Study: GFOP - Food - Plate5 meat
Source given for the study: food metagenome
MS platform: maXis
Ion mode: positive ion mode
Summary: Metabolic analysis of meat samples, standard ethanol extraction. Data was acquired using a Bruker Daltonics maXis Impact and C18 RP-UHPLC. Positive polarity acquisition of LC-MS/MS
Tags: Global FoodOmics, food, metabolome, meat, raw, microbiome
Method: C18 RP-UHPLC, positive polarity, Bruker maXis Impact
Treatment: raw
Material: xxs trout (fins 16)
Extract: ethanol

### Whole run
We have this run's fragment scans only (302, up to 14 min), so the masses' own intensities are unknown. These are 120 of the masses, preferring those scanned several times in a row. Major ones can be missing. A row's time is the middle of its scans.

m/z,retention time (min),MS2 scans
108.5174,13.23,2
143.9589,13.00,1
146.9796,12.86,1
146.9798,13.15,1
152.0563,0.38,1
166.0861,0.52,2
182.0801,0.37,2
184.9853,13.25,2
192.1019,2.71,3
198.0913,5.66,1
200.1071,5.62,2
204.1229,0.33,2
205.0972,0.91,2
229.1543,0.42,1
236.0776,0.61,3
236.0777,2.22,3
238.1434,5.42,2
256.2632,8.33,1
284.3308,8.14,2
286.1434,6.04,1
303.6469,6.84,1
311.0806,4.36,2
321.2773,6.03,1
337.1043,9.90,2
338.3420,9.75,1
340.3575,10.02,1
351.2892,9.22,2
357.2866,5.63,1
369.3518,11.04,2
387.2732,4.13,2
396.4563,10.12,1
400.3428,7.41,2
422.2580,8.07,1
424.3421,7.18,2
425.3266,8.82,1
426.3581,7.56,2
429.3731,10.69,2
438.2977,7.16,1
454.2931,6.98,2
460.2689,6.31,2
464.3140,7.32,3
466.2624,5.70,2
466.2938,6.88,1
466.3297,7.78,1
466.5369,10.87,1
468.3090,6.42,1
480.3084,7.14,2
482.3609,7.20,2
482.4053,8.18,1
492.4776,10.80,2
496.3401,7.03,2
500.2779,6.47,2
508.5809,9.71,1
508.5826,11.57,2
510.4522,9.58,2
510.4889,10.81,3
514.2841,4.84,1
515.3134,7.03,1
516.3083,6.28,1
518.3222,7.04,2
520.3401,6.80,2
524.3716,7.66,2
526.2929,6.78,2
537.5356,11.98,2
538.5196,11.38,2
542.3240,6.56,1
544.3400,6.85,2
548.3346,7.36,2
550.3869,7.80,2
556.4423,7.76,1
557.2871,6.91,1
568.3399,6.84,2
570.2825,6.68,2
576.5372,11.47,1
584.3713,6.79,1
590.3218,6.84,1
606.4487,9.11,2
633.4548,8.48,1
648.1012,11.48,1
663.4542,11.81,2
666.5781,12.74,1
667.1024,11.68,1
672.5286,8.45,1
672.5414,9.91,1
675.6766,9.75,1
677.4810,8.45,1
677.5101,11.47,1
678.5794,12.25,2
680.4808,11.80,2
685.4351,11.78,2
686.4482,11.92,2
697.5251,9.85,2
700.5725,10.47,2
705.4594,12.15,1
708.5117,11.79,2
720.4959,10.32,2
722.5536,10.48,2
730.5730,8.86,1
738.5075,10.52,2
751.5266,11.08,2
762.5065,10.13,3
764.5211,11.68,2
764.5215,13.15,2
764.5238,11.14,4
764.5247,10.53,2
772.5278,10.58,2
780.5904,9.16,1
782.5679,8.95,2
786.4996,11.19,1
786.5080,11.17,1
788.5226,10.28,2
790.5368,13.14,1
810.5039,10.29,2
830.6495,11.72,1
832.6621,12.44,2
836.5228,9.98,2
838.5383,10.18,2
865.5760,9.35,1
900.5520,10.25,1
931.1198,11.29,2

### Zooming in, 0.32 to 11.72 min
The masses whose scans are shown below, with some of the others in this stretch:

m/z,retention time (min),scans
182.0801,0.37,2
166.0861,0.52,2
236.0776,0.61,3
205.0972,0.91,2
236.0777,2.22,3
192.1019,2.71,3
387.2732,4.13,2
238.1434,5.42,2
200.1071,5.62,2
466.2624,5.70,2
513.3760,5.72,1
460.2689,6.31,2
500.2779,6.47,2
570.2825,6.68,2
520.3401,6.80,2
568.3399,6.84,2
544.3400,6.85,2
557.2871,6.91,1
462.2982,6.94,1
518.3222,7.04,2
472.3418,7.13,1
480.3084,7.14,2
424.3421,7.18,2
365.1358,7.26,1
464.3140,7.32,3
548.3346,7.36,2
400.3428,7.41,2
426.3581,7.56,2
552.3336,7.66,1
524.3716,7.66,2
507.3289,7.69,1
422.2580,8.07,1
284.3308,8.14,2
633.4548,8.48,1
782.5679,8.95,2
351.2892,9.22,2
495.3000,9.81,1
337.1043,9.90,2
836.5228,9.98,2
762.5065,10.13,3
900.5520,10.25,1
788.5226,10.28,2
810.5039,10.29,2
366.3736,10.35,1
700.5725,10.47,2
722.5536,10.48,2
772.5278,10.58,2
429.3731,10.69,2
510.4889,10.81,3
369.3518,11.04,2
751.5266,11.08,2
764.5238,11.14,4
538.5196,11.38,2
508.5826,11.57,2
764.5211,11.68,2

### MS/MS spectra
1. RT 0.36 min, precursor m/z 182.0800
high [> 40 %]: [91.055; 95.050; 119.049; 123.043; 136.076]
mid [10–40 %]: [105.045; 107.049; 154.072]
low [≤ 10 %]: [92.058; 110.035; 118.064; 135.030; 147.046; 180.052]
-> Losses from the precursor: CH2O2 to 136.076. Small ions: 136.076 C8H10NO+, 110.035 C4H4N3O+, 107.049 C7H7O+, 105.045 C6H5N2+, 95.050 C6H7O+, 91.055 C7H7+.

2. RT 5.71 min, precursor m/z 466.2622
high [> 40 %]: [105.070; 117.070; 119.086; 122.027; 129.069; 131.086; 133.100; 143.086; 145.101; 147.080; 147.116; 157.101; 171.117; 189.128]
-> Ion formula probably C25H40NO5S+. Estimated probability 0.86.
Assigned peaks: 189.128 C13H17O+; 171.117 C13H15+; 157.101 C12H13+; 147.116 C11H15+; 147.080 C10H11O+; 145.101 C11H13+; 143.086 C11H11+; 133.100 C10H13+; 131.086 C10H11+; 129.069 C10H9+; 122.027 C3H8NO2S+; 119.086 C9H11+; 117.070 C9H9+; 105.070 C8H9+

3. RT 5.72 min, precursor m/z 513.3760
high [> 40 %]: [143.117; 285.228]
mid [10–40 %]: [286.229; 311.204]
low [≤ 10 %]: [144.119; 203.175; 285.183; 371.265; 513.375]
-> Unknown.

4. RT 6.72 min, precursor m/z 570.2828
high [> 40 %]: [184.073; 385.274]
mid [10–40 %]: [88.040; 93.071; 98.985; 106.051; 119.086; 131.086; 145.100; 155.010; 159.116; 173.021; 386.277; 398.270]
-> Likely the lipid LPS 22:6 (C28H44NO9P, [M+H]+). Estimated probability 0.80.
Assigned peaks: 398.270 C25H36NO3+; 385.274 C25H37O3+; 173.021 C3H10O6P+; 159.116 C12H15+; 155.010 C3H8O5P+; 145.100 C11H13+; 131.086 C10H11+; 119.086 C9H11+; 106.051 C3H8NO3+; 98.985 H4O4P+; 93.071 C7H9+; 88.040 C3H6NO2+

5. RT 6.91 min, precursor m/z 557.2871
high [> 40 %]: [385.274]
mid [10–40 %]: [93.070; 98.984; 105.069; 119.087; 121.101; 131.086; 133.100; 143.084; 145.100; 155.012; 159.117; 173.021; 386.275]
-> Tentatively the lipid LPG 22:6 (C28H45O9P, [M+H]+). Estimated probability 0.68.
Assigned peaks: 385.274 C25H37O3+; 173.021 C3H10O6P+; 159.117 C12H15+; 145.100 C11H13+; 143.084 C11H11+; 131.086 C10H11+; 121.101 C9H13+; 105.069 C8H9+; 98.984 H4O4P+; 93.070 C7H9+

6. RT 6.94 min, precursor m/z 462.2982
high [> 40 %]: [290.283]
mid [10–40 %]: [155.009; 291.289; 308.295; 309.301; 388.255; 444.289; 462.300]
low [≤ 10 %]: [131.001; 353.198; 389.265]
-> Ion formula probably C23H45NO6P+. Another ion of the same compound would help confirm this. Estimated probability 0.62.
Assigned peaks: 462.300 precursor; 444.289 C23H43NO5P+ (H2O lost); 308.295 C20H38NO+; 290.283 C20H36N+

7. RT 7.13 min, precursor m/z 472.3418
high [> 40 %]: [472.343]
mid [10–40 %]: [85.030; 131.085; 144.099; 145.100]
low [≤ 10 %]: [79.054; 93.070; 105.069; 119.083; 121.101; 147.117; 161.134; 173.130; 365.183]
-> Small ions: 147.117 C11H15+, 131.085 C10H11+, 121.101 C9H13+, 93.070 C7H9+, 79.054 C6H7+.

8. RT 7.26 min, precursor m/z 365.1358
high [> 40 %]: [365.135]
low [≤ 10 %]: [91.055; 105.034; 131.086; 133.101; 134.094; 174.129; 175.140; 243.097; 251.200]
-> Ion formula probably C20H22NaO5+. Estimated probability 0.63.
Assigned peaks: 365.135 precursor; 133.101 C10H13+; 131.086 C10H11+; 105.034 C7H5O+; 91.055 C7H7+

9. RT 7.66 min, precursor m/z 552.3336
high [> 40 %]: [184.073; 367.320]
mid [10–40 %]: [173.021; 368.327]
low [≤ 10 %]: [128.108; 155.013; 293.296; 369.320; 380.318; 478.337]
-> Tentatively the lipid LPS 20:1 (C26H50NO9P, [M+H]+). Estimated probability 0.63.
Assigned peaks: 367.320 C23H43O3+; 173.021 C3H10O6P+

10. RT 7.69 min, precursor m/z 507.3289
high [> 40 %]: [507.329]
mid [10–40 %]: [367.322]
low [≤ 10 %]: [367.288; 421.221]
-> Ion C27H48NaO7+, likely [M+Na]+ of C27H48O7; structure open. Another ion of the same compound would help confirm this. Estimated probability 0.81.
Assigned peaks: 507.329 precursor; 421.221 C21H34NaO7+ (C6H14 lost); 367.322 C23H43O3+

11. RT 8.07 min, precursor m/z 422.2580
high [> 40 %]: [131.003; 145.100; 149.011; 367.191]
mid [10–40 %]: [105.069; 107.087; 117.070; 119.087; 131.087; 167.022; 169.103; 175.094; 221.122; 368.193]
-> Small ions: 117.070 C9H9+, 105.069 C8H9+.

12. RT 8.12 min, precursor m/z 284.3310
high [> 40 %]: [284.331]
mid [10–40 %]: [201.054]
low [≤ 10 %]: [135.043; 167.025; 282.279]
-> Ion formula probably C19H42N+.

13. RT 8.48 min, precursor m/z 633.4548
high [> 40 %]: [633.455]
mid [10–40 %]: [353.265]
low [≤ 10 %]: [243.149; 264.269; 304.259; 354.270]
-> Ion C32H66NaO10+, likely [M+Na]+ of C32H66O10; structure open. Estimated probability 0.74. Likely class: Organooxygen compounds. Another ion of the same compound would help confirm this.
Assigned peaks: 633.455 precursor; 353.265 C19H38NaO4+

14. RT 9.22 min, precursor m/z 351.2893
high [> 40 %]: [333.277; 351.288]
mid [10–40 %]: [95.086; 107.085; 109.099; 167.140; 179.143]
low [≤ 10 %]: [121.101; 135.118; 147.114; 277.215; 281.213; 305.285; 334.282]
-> Ion formula C22H39O3+; adduct and structure open. A better scan would help confirm this.

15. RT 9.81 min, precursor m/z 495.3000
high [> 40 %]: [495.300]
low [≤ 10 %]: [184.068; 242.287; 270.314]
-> Ion formula C29H45NaO3P+; adduct and structure open. Another ion of the same compound would help confirm this.

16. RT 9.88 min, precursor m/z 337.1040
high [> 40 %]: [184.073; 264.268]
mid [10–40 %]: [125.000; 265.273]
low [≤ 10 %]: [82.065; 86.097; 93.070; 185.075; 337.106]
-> Small ions: 86.097 C5H12N+, 82.065 C5H8N+.

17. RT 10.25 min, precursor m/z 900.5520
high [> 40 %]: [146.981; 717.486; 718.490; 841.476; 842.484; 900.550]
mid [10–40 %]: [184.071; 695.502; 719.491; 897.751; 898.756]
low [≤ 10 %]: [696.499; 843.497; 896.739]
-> Likely the lipid PC 44:12 (C52H80NO8P, [M+Na]+). Estimated probability 0.84.
Assigned peaks: 900.550 precursor; 842.484 C49H72NaO8P+•; 841.476 C49H71NaO8P+ (C3H9N lost); 146.981 C2H5NaO4P+

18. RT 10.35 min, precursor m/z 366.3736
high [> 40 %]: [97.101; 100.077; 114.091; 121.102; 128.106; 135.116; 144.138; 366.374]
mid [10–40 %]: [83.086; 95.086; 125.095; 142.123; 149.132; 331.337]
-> Tentatively the lipid FA 24:1 amide (C24H47NO, [M+H]+). Estimated probability 0.57.
Assigned peaks: 366.374 precursor; 331.337 C24H43+ (H2O + NH3 lost); 149.132 C11H17+; 144.138 C8H18NO+; 142.123 C8H16NO+; 135.116 C10H15+; 125.095 C8H13O+; 121.102 C9H13+; 114.091 C6H12NO+; 97.101 C7H13+; 95.086 C7H11+; 83.086 C6H11+

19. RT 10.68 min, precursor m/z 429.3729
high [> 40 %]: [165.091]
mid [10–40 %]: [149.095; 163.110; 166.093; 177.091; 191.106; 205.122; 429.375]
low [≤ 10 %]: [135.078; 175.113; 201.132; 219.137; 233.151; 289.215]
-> Ion formula C29H49O2+; adduct and structure open. Estimated probability 0.94. Likely class: Prenol lipids. A better scan would help confirm this.
Assigned peaks: 429.375 precursor; 289.215 C19H29O2+; 205.122 C13H17O2+; 191.106 C12H15O2+; 177.091 C11H13O2+; 165.091 C10H13O2+; 149.095 C10H13O+

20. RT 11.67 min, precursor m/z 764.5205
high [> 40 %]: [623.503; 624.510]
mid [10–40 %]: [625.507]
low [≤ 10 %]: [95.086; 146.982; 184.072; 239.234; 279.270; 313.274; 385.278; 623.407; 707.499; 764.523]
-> Ion formula C43H75NO8P+; adduct and structure open. Estimated probability 0.91. Likely class: Glycerophospholipids. A better scan would help confirm this.
Assigned peaks: 764.523 precursor; 707.499 C41H72O7P+ (C2H3NO lost); 624.510 C37H71NO4P+; 623.503 C41H67O4+; 313.274 C19H37O3+; 95.086 C7H11+

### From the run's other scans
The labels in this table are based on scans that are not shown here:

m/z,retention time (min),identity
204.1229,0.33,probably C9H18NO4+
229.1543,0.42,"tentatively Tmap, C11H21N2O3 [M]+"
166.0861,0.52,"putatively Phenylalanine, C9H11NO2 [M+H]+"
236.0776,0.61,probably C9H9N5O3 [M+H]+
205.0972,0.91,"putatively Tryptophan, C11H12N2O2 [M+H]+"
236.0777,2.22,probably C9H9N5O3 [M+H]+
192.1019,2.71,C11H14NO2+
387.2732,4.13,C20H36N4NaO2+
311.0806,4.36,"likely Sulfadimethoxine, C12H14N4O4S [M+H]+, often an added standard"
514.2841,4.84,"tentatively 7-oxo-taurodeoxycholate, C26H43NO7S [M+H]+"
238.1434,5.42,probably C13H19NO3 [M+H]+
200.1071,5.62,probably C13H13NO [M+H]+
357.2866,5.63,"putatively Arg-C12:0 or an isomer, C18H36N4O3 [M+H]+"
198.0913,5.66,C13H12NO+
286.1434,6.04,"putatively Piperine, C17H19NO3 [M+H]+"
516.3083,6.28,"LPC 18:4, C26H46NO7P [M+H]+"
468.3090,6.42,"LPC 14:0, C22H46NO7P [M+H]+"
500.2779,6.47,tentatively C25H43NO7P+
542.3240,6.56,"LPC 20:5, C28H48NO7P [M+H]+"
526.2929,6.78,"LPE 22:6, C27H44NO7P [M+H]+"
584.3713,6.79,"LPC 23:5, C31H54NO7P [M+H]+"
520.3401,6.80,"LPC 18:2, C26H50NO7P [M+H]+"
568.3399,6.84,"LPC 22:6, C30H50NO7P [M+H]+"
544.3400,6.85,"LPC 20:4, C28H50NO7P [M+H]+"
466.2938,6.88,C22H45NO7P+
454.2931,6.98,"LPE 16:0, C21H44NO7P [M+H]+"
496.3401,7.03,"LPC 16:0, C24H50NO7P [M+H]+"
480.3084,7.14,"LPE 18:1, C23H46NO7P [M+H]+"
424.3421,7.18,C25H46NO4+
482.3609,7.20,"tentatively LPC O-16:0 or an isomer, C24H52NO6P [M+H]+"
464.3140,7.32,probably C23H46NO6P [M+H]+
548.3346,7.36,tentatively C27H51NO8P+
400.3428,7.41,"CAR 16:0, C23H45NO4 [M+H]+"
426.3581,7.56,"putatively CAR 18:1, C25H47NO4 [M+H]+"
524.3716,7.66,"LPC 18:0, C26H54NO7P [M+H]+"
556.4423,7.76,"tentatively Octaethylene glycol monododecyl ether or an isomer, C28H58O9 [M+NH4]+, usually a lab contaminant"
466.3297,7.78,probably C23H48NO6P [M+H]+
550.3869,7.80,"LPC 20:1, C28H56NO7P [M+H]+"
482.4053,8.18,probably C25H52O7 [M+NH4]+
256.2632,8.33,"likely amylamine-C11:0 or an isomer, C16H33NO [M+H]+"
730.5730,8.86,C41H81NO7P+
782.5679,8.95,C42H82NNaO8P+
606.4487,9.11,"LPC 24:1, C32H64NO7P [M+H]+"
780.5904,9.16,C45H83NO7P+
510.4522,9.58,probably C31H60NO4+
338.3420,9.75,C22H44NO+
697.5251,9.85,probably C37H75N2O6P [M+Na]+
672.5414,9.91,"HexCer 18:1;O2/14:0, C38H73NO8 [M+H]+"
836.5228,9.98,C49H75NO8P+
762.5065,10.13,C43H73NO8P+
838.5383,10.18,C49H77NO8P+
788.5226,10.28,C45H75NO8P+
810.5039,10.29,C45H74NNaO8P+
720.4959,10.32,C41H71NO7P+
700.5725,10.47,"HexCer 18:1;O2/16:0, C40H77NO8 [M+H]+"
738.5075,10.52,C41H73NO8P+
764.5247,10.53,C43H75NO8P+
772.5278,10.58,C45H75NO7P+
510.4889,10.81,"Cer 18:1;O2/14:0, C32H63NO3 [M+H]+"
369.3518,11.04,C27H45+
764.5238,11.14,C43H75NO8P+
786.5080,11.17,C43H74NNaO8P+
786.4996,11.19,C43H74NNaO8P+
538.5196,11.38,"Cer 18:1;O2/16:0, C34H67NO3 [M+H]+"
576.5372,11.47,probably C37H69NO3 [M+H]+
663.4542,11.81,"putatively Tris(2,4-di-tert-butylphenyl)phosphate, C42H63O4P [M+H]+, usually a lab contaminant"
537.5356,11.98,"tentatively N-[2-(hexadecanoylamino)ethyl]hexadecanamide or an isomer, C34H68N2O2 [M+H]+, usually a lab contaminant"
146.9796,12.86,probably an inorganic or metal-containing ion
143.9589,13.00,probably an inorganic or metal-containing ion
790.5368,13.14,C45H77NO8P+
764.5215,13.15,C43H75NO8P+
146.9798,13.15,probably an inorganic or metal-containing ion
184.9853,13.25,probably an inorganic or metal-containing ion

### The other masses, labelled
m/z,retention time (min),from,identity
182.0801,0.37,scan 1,no label
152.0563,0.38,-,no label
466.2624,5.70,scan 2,tentatively C25H40NO5S+
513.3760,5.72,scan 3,no label
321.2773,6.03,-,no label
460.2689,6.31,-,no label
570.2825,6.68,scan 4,"likely LPS 22:6, C28H44NO9P [M+H]+"
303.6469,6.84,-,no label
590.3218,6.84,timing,probably [M+Na]+ of the molecule that gives 568.3399 (LPC 22:6)
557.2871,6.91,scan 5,"tentatively LPG 22:6, C28H45O9P [M+H]+"
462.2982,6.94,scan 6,tentatively C23H45NO6P+
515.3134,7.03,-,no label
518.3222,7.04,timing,probably [M+Na]+ of the molecule that gives 496.3401 (LPC 16:0)
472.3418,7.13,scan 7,no label
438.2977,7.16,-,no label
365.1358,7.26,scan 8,tentatively C20H22NaO5+
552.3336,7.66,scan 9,"tentatively LPS 20:1, C26H50NO9P [M+H]+"
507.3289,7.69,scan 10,probably C27H48O7 [M+Na]+
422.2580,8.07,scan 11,no label
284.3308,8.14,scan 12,tentatively C19H42N+
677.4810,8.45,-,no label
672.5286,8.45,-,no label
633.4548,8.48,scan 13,probably C32H66O10 [M+Na]+
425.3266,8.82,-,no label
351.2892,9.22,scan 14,probably C22H39O3+
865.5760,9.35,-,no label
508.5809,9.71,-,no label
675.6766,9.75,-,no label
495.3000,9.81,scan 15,probably C29H45NaO3P+
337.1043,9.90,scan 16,no label
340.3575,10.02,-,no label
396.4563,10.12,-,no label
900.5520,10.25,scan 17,"likely PC 44:12, C52H80NO8P [M+Na]+"
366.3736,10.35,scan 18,"tentatively FA 24:1 amide, C24H47NO [M+H]+, usually a lab contaminant"
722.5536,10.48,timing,probably [M+Na]+ of the molecule that gives 700.5725 (HexCer 18:1;O2/16:0)
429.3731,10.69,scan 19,probably C29H49O2+
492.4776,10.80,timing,probably [M+H-H2O]+ of the molecule that gives 510.4889 (Cer 18:1;O2/14:0)
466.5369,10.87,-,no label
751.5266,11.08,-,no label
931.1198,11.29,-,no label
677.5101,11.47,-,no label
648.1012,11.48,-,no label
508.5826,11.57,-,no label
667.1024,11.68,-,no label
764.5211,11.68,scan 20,probably C43H75NO8P+
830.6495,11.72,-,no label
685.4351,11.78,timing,"probably [M+Na]+ of the molecule that gives 663.4542 (putatively Tris(2,4-di-tert-butylphenyl)phosphate), usually a lab contaminant"
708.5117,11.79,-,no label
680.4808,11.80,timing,"probably [M+NH4]+ of the molecule that gives 663.4542 (putatively Tris(2,4-di-tert-butylphenyl)phosphate), usually a lab contaminant"
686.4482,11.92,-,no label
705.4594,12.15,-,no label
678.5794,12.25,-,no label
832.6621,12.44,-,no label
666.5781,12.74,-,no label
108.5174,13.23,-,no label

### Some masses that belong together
- At 6.84 min, 2 masses probably come from one molecule, LPC 22:6 (C30H50NO7P): 568.3399 [M+H]+ and 590.3218 [M+Na]+.
- At 7.03 min, 2 masses probably come from one molecule, LPC 16:0 (C24H50NO7P): 496.3401 [M+H]+ and 518.3222 [M+Na]+.
- At 10.47 min, 2 masses probably come from one molecule, HexCer 18:1;O2/16:0 (C40H77NO8): 700.5725 [M+H]+ and 722.5536 [M+Na]+.
- At 10.81 min, 2 masses probably come from one molecule, Cer 18:1;O2/14:0 (C32H63NO3): 510.4889 [M+H]+ and 492.4776 [M+H-H2O]+.
- At 11.81 min, 3 masses probably come from one molecule, putatively Tris(2,4-di-tert-butylphenyl)phosphate (C42H63O4P), usually a lab contaminant: 663.4542 [M+H]+, 685.4351 [M+Na]+ and 680.4808 [M+NH4]+.